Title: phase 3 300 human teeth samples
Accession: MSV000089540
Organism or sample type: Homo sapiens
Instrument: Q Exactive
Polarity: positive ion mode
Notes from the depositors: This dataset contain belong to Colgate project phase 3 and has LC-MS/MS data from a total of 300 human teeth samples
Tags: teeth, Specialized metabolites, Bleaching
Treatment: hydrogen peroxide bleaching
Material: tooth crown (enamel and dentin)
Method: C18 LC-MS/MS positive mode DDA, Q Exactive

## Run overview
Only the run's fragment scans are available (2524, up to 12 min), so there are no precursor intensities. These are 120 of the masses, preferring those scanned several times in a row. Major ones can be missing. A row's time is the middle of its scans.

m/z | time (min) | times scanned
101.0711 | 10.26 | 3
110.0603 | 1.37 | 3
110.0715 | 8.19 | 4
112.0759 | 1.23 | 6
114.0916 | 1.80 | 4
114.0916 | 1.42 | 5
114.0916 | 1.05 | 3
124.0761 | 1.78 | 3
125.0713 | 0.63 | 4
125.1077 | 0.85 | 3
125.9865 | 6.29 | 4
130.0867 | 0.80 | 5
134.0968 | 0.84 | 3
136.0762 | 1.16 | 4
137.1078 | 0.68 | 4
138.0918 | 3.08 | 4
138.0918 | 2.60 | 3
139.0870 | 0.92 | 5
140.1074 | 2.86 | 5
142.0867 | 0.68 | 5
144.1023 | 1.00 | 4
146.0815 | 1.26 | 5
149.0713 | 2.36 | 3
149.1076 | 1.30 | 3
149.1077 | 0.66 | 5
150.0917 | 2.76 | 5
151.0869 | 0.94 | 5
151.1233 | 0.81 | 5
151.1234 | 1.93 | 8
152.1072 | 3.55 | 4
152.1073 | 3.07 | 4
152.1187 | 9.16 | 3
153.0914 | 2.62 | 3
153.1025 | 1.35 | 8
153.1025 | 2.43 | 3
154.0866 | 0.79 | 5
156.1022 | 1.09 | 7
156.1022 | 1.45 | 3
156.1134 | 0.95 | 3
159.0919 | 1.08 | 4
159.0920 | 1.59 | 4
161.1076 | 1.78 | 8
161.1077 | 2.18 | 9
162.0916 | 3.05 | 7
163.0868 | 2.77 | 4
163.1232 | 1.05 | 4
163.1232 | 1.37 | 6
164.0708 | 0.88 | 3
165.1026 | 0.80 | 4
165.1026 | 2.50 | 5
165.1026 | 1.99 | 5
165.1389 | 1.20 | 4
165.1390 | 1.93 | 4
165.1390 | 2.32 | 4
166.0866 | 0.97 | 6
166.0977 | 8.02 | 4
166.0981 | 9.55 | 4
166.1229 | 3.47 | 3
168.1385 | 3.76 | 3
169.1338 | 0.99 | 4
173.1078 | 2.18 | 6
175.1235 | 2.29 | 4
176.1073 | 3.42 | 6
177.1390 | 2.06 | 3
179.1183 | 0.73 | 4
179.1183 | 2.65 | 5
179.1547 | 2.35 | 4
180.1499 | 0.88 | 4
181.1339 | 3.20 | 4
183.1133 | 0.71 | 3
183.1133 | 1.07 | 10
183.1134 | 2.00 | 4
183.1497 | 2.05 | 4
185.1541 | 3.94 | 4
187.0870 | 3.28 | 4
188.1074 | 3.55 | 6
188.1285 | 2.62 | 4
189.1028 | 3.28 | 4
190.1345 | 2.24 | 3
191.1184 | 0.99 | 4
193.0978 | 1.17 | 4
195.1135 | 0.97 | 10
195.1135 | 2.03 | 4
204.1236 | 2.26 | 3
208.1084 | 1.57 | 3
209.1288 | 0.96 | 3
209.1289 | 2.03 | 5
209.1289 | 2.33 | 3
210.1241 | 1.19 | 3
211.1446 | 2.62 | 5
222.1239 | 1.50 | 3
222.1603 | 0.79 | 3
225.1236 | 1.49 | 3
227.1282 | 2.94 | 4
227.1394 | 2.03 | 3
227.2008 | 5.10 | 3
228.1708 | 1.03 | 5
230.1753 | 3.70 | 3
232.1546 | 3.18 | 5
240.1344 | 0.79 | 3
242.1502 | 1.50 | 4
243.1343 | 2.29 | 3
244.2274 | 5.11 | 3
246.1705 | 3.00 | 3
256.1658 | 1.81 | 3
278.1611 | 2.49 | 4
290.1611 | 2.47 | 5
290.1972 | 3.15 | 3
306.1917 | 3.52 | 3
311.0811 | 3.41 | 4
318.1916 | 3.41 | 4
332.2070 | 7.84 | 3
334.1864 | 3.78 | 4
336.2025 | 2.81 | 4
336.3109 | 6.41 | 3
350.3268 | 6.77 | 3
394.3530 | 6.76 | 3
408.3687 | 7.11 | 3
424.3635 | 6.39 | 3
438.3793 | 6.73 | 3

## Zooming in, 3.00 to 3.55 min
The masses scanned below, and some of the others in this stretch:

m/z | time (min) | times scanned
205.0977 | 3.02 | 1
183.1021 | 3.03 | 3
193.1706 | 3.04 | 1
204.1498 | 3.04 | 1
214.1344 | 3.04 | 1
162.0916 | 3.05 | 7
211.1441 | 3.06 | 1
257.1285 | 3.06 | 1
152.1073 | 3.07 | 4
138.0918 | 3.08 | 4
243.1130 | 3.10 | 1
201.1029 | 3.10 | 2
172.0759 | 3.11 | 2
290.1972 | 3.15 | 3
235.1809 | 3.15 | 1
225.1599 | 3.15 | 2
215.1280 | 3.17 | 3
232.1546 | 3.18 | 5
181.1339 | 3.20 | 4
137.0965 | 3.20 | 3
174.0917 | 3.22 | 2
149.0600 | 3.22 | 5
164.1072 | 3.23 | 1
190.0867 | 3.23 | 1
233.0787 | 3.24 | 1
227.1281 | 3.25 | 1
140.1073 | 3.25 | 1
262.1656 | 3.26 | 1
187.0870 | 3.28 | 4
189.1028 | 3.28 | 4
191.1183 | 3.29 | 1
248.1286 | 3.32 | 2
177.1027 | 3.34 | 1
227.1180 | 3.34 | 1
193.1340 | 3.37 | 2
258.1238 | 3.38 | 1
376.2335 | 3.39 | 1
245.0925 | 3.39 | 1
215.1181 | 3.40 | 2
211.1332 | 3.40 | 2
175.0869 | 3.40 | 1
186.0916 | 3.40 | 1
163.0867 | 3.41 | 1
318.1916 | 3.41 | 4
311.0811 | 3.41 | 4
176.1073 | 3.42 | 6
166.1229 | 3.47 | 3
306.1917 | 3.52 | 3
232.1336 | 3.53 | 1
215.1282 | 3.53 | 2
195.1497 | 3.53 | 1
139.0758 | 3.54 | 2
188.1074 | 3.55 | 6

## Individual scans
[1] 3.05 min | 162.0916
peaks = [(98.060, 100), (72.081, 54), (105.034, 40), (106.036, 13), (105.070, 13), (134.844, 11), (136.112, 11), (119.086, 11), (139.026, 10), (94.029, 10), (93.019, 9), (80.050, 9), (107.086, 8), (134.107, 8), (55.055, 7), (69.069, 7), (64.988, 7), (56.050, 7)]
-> Ion C10H12NO+, likely [M+H]+ of C10H11NO; structure open.
Annotated peaks:
- 55.055 = C4H7+
- 56.050 = C3H6N+
- 69.069 = C5H9+ (C5H3NO lost)
- 80.050 = C5H6N+ (C5H6O lost)
- 94.029 = C5H4NO+ (C5H8 lost)
- 98.060 = C5H8NO+ (C5H4 lost)
- 105.034 = C7H5O+ (C3H7N lost)
- 105.070 = C8H9+ (C2H3NO lost)
- 107.086 = C8H11+ (C2HNO lost)
- 119.086 = C9H11+ (HNCO lost)

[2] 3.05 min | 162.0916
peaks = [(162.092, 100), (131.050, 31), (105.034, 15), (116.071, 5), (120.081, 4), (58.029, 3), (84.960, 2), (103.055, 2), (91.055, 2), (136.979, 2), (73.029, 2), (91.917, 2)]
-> Likely N-methyl-3-phenylprop-2-enamide, CNC(=O)C=Cc1ccccc1 (C10H11NO, [M+H]+).
Candidates for C10H11NO [M+H]+, with the chance of each:
- N-methyl-3-phenylprop-2-enamide, CNC(=O)C=Cc1ccccc1 (0.73)
- not listed (0.27)
Annotated peaks:
- 58.029 = C2H4NO+
- 91.055 = C7H7+ benzyl/tropylium
- 103.055 = C8H7+ (*C=Cc1ccccc1)
- 105.034 = C7H5O+ (C3H7N lost)
- 120.081 = C8H10N+ (C2H2O lost)
- 131.050 = C9H7O+ (CH5N lost)
- 162.092 = C10H12NO+ precursor

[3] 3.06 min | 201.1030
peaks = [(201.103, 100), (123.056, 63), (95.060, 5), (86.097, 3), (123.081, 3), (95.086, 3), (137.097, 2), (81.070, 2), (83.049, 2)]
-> Ion C12H13N2O+, likely [M+H]+ of C12H12N2O; structure open.
Annotated peaks:
- 95.060 = C5H7N2+
- 123.056 = C6H7N2O+ (C6H6 lost)
- 123.081 = C8H11O+ (C4H2N2 lost)
- 201.103 = C12H13N2O+ precursor

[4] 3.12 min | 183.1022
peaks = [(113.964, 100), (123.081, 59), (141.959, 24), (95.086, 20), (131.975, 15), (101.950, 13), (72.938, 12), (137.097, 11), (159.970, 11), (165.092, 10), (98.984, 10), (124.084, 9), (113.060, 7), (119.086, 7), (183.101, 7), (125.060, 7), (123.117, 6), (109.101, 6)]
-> Ion C10H15O3+, likely [M+H]+ of C10H14O3; structure open. Much of the strong signal is not assigned to this ion.

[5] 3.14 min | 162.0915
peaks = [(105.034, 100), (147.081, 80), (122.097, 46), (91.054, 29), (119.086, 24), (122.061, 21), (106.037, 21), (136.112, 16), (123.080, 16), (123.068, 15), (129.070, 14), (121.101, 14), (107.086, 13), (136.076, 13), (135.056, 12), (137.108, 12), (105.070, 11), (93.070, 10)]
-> Composition C10H12NO+; not identified further.
Annotated peaks:
- 91.054 = C7H7+ (C3H5NO lost)
- 93.070 = C7H9+ (C3H3NO lost)
- 105.034 = C7H5O+ (C3H7N lost)
- 105.070 = C8H9+ (C2H3NO lost)
- 107.086 = C8H11+ (C2HNO lost)
- 119.086 = C9H11+ (HNCO lost)
- 122.061 = C7H8NO+ (C3H4 lost)
- 123.068 = C7H9NO+•
- 123.080 = C8H11O+ (C2HN lost)
- 136.076 = C8H10NO+ (C2H2 lost)

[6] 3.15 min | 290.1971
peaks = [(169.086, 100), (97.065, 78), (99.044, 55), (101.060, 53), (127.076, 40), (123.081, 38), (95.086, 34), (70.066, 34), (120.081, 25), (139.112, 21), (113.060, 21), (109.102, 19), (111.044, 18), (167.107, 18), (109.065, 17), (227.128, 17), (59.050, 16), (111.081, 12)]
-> Composition C14H28NO5+; not identified further.
Annotated peaks:
- 59.050 = C3H7O+
- 95.086 = C7H11+
- 97.065 = C6H9O+
- 99.044 = C5H7O2+
- 101.060 = C5H9O2+
- 109.065 = C7H9O+
- 109.102 = C8H13+
- 111.044 = C6H7O2+
- 111.081 = C7H11O+
- 113.060 = C6H9O2+
- 123.081 = C8H11O+
- 127.076 = C7H11O2+
- 139.112 = C9H15O+
- 227.128 = C12H19O4+

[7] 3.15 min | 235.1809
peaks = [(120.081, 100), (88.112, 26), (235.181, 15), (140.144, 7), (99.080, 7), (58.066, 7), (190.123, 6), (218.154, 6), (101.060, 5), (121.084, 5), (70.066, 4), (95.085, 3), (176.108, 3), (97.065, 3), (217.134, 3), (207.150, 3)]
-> Ion C14H23N2O+, likely [M+H]+ of C14H22N2O; structure open.
Annotated peaks:
- 58.066 = C3H8N+
- 70.066 = C4H8N+
- 88.112 = C5H14N+
- 99.080 = C6H11O+
- 120.081 = C8H10N+
- 140.144 = C9H18N+ (C5H5NO lost)
- 190.123 = C12H16NO+ (C2H7N lost)
- 218.154 = C14H20NO+ (NH3 lost)
- 235.181 = C14H23N2O+ precursor

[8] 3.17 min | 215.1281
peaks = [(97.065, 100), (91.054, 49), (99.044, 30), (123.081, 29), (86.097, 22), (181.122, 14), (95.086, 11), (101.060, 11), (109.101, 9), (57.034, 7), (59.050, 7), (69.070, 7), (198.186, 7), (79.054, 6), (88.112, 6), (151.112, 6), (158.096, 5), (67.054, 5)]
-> Low-mass fragments fit 151.112 C10H15O+, 123.081 C8H11O+, 109.101 C8H13+, 101.060 C5H9O2+, 99.044 C5H7O2+, 97.065 C6H9O+, 95.086 C7H11+, 86.097 C5H12N+, 79.054 C6H7+, 69.070 C5H9+, 59.050 C3H7O+, 57.034 C3H5O+. Commonly read as 86.097 (leucine or isoleucine immonium), though other structures fit.

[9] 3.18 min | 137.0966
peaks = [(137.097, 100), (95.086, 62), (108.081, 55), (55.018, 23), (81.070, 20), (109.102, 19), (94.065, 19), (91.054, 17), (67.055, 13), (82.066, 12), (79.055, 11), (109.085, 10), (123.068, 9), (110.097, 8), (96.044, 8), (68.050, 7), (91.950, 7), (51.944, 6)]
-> Composition C9H13O+; not identified further.
Annotated peaks:
- 55.018 = C3H3O+ (C6H10 lost)
- 67.055 = C5H7+ (C4H6O lost)
- 79.055 = C6H7+ (C3H6O lost)
- 81.070 = C6H9+ (C3H4O lost)
- 91.054 = C7H7+ (C2H6O lost)
- 95.086 = C7H11+ (C2H2O lost)
- 109.102 = C8H13+ (CO lost)
- 137.097 = C9H13O+ precursor

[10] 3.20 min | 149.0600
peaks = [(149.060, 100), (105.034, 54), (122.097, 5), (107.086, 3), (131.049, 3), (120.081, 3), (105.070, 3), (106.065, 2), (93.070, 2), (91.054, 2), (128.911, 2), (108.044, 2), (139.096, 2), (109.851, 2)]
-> Ion C9H9O2+, likely [M+H]+ of C9H8O2; structure open.
Candidates for C9H8O2 [M+H]+, with the chance of each:
- Cinnamic acid, O=C(O)C=Cc1ccccc1 (0.44)
- Vinyl benzoate, C=COC(=O)c1ccccc1 (0.09)
- not listed (0.47)
Annotated peaks:
- 93.070 = C7H9+ (C2O2 lost)
- 105.034 = C7H5O+ (C2H4O lost)
- 105.070 = C8H9+ (CO2 lost)
- 131.049 = C9H7O+ (H2O lost)
- 149.060 = C9H9O2+ precursor

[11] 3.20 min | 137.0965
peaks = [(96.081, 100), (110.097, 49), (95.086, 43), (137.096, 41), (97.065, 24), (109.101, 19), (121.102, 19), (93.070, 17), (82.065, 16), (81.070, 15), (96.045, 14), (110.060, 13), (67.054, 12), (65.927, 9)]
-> Tentative composition C9H13O+.

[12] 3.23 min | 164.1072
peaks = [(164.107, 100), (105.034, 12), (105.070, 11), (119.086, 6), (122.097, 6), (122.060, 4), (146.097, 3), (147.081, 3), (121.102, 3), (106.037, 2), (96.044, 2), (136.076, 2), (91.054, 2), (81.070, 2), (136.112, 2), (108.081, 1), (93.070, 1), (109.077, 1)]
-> Composition C10H14NO+; not identified further.
Annotated peaks:
- 81.070 = C6H9+ (C4H5NO lost)
- 91.054 = C7H7+ (C3H7NO lost)
- 93.070 = C7H9+ (C3H5NO lost)
- 96.044 = C5H6NO+ (C5H8 lost)
- 105.034 = C7H5O+ (C3H9N lost)
- 105.070 = C8H9+ (C2H5NO lost)
- 108.081 = C7H10N+ (C3H4O lost)
- 119.086 = C9H11+ (CH3NO lost)
- 121.102 = C9H13+ (HNCO lost)
- 122.060 = C7H8NO+ (C3H6 lost)
- 122.097 = C8H12N+ (C2H2O lost)
- 136.076 = C8H10NO+ (C2H4 lost)
- 136.112 = C9H14N+ (CO lost)
- 146.097 = C10H12N+ (H2O lost)
- 147.081 = C10H11O+ (NH3 lost)
- 164.107 = C10H14NO+ precursor

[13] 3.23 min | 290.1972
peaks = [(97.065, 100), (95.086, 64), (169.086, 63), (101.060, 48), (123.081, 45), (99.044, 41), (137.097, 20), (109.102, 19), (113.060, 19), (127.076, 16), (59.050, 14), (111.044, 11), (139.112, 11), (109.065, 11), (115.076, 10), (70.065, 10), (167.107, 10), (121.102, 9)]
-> Ion C14H28NO5+, likely [M+NH4]+ of C14H24O5; structure open.
Annotated peaks:
- 59.050 = C3H7O+
- 95.086 = C7H11+
- 97.065 = C6H9O+
- 99.044 = C5H7O2+
- 101.060 = C5H9O2+
- 109.065 = C7H9O+
- 109.102 = C8H13+
- 111.044 = C6H7O2+
- 113.060 = C6H9O2+
- 115.076 = C6H11O2+
- 121.102 = C9H13+
- 123.081 = C8H11O+
- 127.076 = C7H11O2+
- 137.097 = C9H13O+
- 139.112 = C9H15O+

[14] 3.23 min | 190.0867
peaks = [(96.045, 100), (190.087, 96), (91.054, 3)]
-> Composition C11H12NO2+; not identified further.
Annotated peaks:
- 96.045 = C5H6NO+ (C6H6O lost)
- 190.087 = C11H12NO2+ precursor

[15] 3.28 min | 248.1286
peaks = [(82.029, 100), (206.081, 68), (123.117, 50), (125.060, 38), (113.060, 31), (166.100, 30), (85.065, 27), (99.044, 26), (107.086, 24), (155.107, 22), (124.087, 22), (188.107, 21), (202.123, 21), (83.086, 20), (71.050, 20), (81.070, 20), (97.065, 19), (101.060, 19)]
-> Ion C14H18NO3+, likely [M+H]+ of C14H17NO3; structure open.
Annotated peaks:
- 71.050 = C4H7O+
- 81.070 = C6H9+
- 82.029 = C4H4NO+
- 83.086 = C6H11+
- 85.065 = C5H9O+
- 97.065 = C6H9O+
- 99.044 = C5H7O2+
- 101.060 = C5H9O2+
- 107.086 = C8H11+
- 113.060 = C6H9O2+
- 123.117 = C9H15+
- 125.060 = C7H9O2+
- 155.107 = C9H15O2+ (C5H3NO lost)
- 166.100 = C10H14O2+•
- 188.107 = C12H14NO+ (C2H4O2 lost)
- 202.123 = C13H16NO+ (CH2O2 lost)
- 206.081 = C11H12NO3+ (C3H6 lost)

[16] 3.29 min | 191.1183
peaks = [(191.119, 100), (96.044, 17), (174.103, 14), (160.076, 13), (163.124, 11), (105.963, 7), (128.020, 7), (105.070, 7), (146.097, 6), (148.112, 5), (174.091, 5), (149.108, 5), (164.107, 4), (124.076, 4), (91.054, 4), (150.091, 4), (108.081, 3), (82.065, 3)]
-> Composition C11H15N2O+; not identified further.
Annotated peaks:
- 82.065 = C5H8N+
- 91.054 = C7H7+
- 96.044 = C5H6NO+ (C6H9N lost)
- 105.070 = C8H9+ (C3H6N2O lost)
- 108.081 = C7H10N+ (C4H5NO lost)
- 124.076 = C7H10NO+ (C4H5N lost)
- 146.097 = C10H12N+ (CH3NO lost)
- 148.112 = C10H14N+ (HNCO lost)
- 149.108 = C9H13N2+ (C2H2O lost)
- 150.091 = C9H12NO+ (C2H3N lost)
- 160.076 = C10H10NO+ (CH5N lost)
- 163.124 = C10H15N2+ (CO lost)
- 164.107 = C10H14NO+ (HCN lost)
- 174.091 = C11H12NO+ (NH3 lost)
- 191.119 = C11H15N2O+ precursor

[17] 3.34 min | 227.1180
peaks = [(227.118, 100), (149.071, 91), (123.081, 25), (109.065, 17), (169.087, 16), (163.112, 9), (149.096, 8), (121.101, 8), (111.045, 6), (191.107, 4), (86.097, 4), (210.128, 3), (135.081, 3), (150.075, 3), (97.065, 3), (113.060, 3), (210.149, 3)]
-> Composition C14H15N2O+; not identified further.
Annotated peaks:
- 109.065 = C7H9O+
- 123.081 = C8H11O+
- 149.071 = C8H9N2O+ (C6H6 lost)
- 149.096 = C10H13O+ (C4H2N2 lost)
- 227.118 = C14H15N2O+ precursor

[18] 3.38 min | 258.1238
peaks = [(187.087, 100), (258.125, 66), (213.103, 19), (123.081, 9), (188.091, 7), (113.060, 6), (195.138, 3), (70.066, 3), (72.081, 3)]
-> Ion C14H16N3O2+, likely [M+H]+ of C14H15N3O2; structure open.
Annotated peaks:
- 113.060 = C6H9O2+
- 123.081 = C8H11O+
- 187.087 = C11H11N2O+ (C3H5NO lost)
- 213.103 = C13H13N2O+ (CH3NO lost)
- 258.125 = C14H16N3O2+ precursor

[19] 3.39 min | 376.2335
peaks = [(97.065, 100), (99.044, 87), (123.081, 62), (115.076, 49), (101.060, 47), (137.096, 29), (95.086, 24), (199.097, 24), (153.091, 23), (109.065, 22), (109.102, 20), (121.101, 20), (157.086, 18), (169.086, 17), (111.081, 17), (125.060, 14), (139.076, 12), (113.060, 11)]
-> Ion C18H34NO7+, likely [M+NH4]+ of C18H30O7; structure open.
Annotated peaks:
- 95.086 = C7H11+
- 97.065 = C6H9O+
- 99.044 = C5H7O2+
- 101.060 = C5H9O2+
- 109.065 = C7H9O+
- 109.102 = C8H13+
- 111.081 = C7H11O+
- 113.060 = C6H9O2+
- 115.076 = C6H11O2+
- 121.101 = C9H13+
- 123.081 = C8H11O+
- 125.060 = C7H9O2+
- 137.096 = C9H13O+
- 139.076 = C8H11O2+
- 153.091 = C9H13O2+
- 157.086 = C8H13O3+
- 169.086 = C9H13O3+
- 199.097 = C10H15O4+

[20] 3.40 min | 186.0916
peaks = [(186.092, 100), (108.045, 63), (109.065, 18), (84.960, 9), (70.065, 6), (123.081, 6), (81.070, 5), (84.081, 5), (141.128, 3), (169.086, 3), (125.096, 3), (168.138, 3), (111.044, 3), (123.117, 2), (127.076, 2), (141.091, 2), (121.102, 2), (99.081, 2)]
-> Ion C12H12NO+, likely [M+H]+ of C12H11NO; structure open.
Annotated peaks:
- 70.065 = C4H8N+
- 81.070 = C6H9+
- 108.045 = C6H6NO+ (C6H6 lost)
- 109.065 = C7H9O+ (C5H3N lost)
- 186.092 = C12H12NO+ precursor

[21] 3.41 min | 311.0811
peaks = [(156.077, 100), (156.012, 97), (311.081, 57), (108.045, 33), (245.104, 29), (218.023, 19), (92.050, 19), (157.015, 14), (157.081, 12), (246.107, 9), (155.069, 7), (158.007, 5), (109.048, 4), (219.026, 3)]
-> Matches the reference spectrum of Sulfadimethoxine. Formula C12H14N4O4S, ion [M+H]+, structure COc1cc(NS(=O)(=O)c2ccc(N)cc2)nc(OC)n1. Ambiguous: Sulfadoxine (COc1ncnc(NS(=O)(=O)c2ccc(N)cc2)c1OC) fits too.
Annotated peaks:
- 92.050 = C6H6N+
- 108.045 = C6H6NO+
- 156.012 = C6H6NO2S+
- 156.077 = C6H10N3O2+
- 218.023 = C6H8N3O4S+ (C6H7N lost)
- 245.104 = C12H13N4O2+ (H2O2S lost)
- 311.081 = C12H15N4O4S+ precursor

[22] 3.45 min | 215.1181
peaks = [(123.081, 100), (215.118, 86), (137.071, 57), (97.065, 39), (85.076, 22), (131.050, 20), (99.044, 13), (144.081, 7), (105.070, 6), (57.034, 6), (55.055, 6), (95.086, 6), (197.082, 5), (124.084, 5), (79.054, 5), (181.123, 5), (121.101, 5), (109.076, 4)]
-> Composition C13H15N2O+; not identified further.
Annotated peaks:
- 55.055 = C4H7+
- 57.034 = C3H5O+
- 79.054 = C6H7+
- 85.076 = C4H9N2+
- 95.086 = C7H11+
- 97.065 = C6H9O+
- 105.070 = C8H9+
- 121.101 = C9H13+ (C4H2N2O lost)
- 123.081 = C8H11O+ (C5H4N2 lost)
- 131.050 = C9H7O+ (C4H8N2 lost)
- 137.071 = C7H9N2O+ (C6H6 lost)
- 144.081 = C10H10N+ (C3H5NO lost)
- 215.118 = C13H15N2O+ precursor

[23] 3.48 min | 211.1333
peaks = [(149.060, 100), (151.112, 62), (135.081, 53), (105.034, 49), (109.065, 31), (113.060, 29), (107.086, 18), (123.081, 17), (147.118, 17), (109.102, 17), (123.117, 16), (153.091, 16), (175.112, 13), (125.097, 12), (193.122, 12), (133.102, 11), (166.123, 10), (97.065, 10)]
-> Composition C12H19O3+; not identified further.
Annotated peaks:
- 97.065 = C6H9O+
- 105.034 = C7H5O+
- 107.086 = C8H11+
- 109.065 = C7H9O+
- 109.102 = C8H13+
- 113.060 = C6H9O2+ (C6H10O lost)
- 123.081 = C8H11O+ (C4H8O2 lost)
- 123.117 = C9H15+ (C3H4O3 lost)
- 125.097 = C8H13O+ (C4H6O2 lost)
- 133.102 = C10H13+ (C2H6O3 lost)
- 135.081 = C9H11O+ (C3H8O2 lost)
- 147.118 = C11H15+ (CH2O2 + H2O lost)
- 149.060 = C9H9O2+
- 151.112 = C10H15O+ (C2H4O2 lost)
- 153.091 = C9H13O2+ (C3H6O lost)
- 175.112 = C12H15O+ (2 H2O lost)
- 193.122 = C12H17O2+ (H2O lost)

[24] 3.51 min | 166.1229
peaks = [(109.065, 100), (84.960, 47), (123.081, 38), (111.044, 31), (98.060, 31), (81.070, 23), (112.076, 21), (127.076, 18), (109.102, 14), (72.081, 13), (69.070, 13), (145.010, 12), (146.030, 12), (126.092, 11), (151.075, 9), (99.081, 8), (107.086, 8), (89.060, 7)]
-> Composition C10H16NO+; not identified further.
Annotated peaks:
- 69.070 = C5H9+ (C5H7NO lost)
- 72.081 = C4H10N+ (C6H6O lost)
- 81.070 = C6H9+ (C4H7NO lost)
- 98.060 = C5H8NO+ (C5H8 lost)
- 99.081 = C6H11O+ (C4H5N lost)
- 107.086 = C8H11+ (C2H5NO lost)
- 109.065 = C7H9O+ (C3H7N lost)
- 109.102 = C8H13+ (C2H3NO lost)
- 112.076 = C6H10NO+ (C4H6 lost)
- 123.081 = C8H11O+ (C2H5N lost)
- 126.092 = C7H12NO+ (C3H4 lost)

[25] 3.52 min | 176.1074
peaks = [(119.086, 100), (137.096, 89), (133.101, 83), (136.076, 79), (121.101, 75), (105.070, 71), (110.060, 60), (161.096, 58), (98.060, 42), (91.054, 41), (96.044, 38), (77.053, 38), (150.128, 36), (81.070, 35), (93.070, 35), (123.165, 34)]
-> Tentative composition C11H14NO+.
Annotated peaks:
- 81.070 = C6H9+ (C5H5NO lost)
- 91.054 = C7H7+ (C4H7NO lost)
- 93.070 = C7H9+ (C4H5NO lost)
- 96.044 = C5H6NO+ (C6H8 lost)
- 98.060 = C5H8NO+ (C6H6 lost)
- 105.070 = C8H9+ (C3H5NO lost)
- 110.060 = C6H8NO+ (C5H6 lost)
- 119.086 = C9H11+ (C2H3NO lost)
- 121.101 = C9H13+ (C2HNO lost)
- 133.101 = C10H13+ (HNCO lost)
- 136.076 = C8H10NO+ (C3H4 lost)
- 137.096 = C9H13O+ (C2HN lost)

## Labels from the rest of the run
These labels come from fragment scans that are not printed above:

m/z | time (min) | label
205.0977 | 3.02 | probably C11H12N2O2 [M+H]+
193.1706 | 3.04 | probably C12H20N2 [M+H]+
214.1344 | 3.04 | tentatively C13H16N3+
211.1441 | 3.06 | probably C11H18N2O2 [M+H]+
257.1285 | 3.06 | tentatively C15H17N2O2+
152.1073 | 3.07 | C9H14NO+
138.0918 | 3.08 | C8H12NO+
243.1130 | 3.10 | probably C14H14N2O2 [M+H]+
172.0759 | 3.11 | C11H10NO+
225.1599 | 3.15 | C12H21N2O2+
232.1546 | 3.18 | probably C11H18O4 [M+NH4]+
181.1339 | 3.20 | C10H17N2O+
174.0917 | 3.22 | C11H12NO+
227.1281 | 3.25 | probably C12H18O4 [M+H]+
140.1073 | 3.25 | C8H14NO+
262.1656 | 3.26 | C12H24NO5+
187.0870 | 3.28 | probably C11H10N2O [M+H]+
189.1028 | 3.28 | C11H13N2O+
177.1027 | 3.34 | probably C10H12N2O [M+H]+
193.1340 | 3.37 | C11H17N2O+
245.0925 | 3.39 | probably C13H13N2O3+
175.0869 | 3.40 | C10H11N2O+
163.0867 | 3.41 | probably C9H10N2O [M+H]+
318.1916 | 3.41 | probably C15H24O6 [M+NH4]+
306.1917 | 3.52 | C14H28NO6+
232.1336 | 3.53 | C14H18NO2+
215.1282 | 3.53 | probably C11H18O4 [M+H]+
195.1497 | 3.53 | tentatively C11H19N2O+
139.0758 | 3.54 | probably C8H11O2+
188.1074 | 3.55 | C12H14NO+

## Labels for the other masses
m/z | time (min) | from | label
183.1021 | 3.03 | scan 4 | probably C10H14O3 [M+H]+ (the spectrum may be mixed)
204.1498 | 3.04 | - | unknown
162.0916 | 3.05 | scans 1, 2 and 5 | likely N-methyl-3-phenylprop-2-enamide, C10H11NO [M+H]+
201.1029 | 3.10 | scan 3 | probably C12H12N2O [M+H]+
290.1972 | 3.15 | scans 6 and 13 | probably C14H24O5 [M+NH4]+
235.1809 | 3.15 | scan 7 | probably C14H22N2O [M+H]+
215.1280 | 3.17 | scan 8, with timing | probably [M+H]+ of the molecule that gives 232.1546 (C11H18O4)
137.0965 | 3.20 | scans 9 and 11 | C9H13O+
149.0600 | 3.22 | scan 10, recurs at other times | probably C9H8O2 [M+H]+ (perhaps background, or a peak's tail)
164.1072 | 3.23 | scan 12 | C10H14NO+
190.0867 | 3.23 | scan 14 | C11H12NO2+
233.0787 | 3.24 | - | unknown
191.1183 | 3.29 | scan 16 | C11H15N2O+
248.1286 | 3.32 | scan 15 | probably C14H17NO3 [M+H]+
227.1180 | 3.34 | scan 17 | C14H15N2O+
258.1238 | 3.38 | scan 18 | probably C14H15N3O2 [M+H]+
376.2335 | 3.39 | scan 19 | probably C18H30O7 [M+NH4]+
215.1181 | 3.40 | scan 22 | C13H15N2O+
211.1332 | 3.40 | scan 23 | C12H19O3+
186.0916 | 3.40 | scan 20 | probably C12H11NO [M+H]+
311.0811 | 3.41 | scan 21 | putatively Sulfadimethoxine or an isomer, C12H14N4O4S [M+H]+, often an added standard
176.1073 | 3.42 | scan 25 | tentatively C11H14NO+
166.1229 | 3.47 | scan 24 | C10H16NO+

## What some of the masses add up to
- At 3.18 min, 2 masses probably come from one molecule, C11H18O4: 232.1546 [M+NH4]+ and 215.1280 [M+H]+.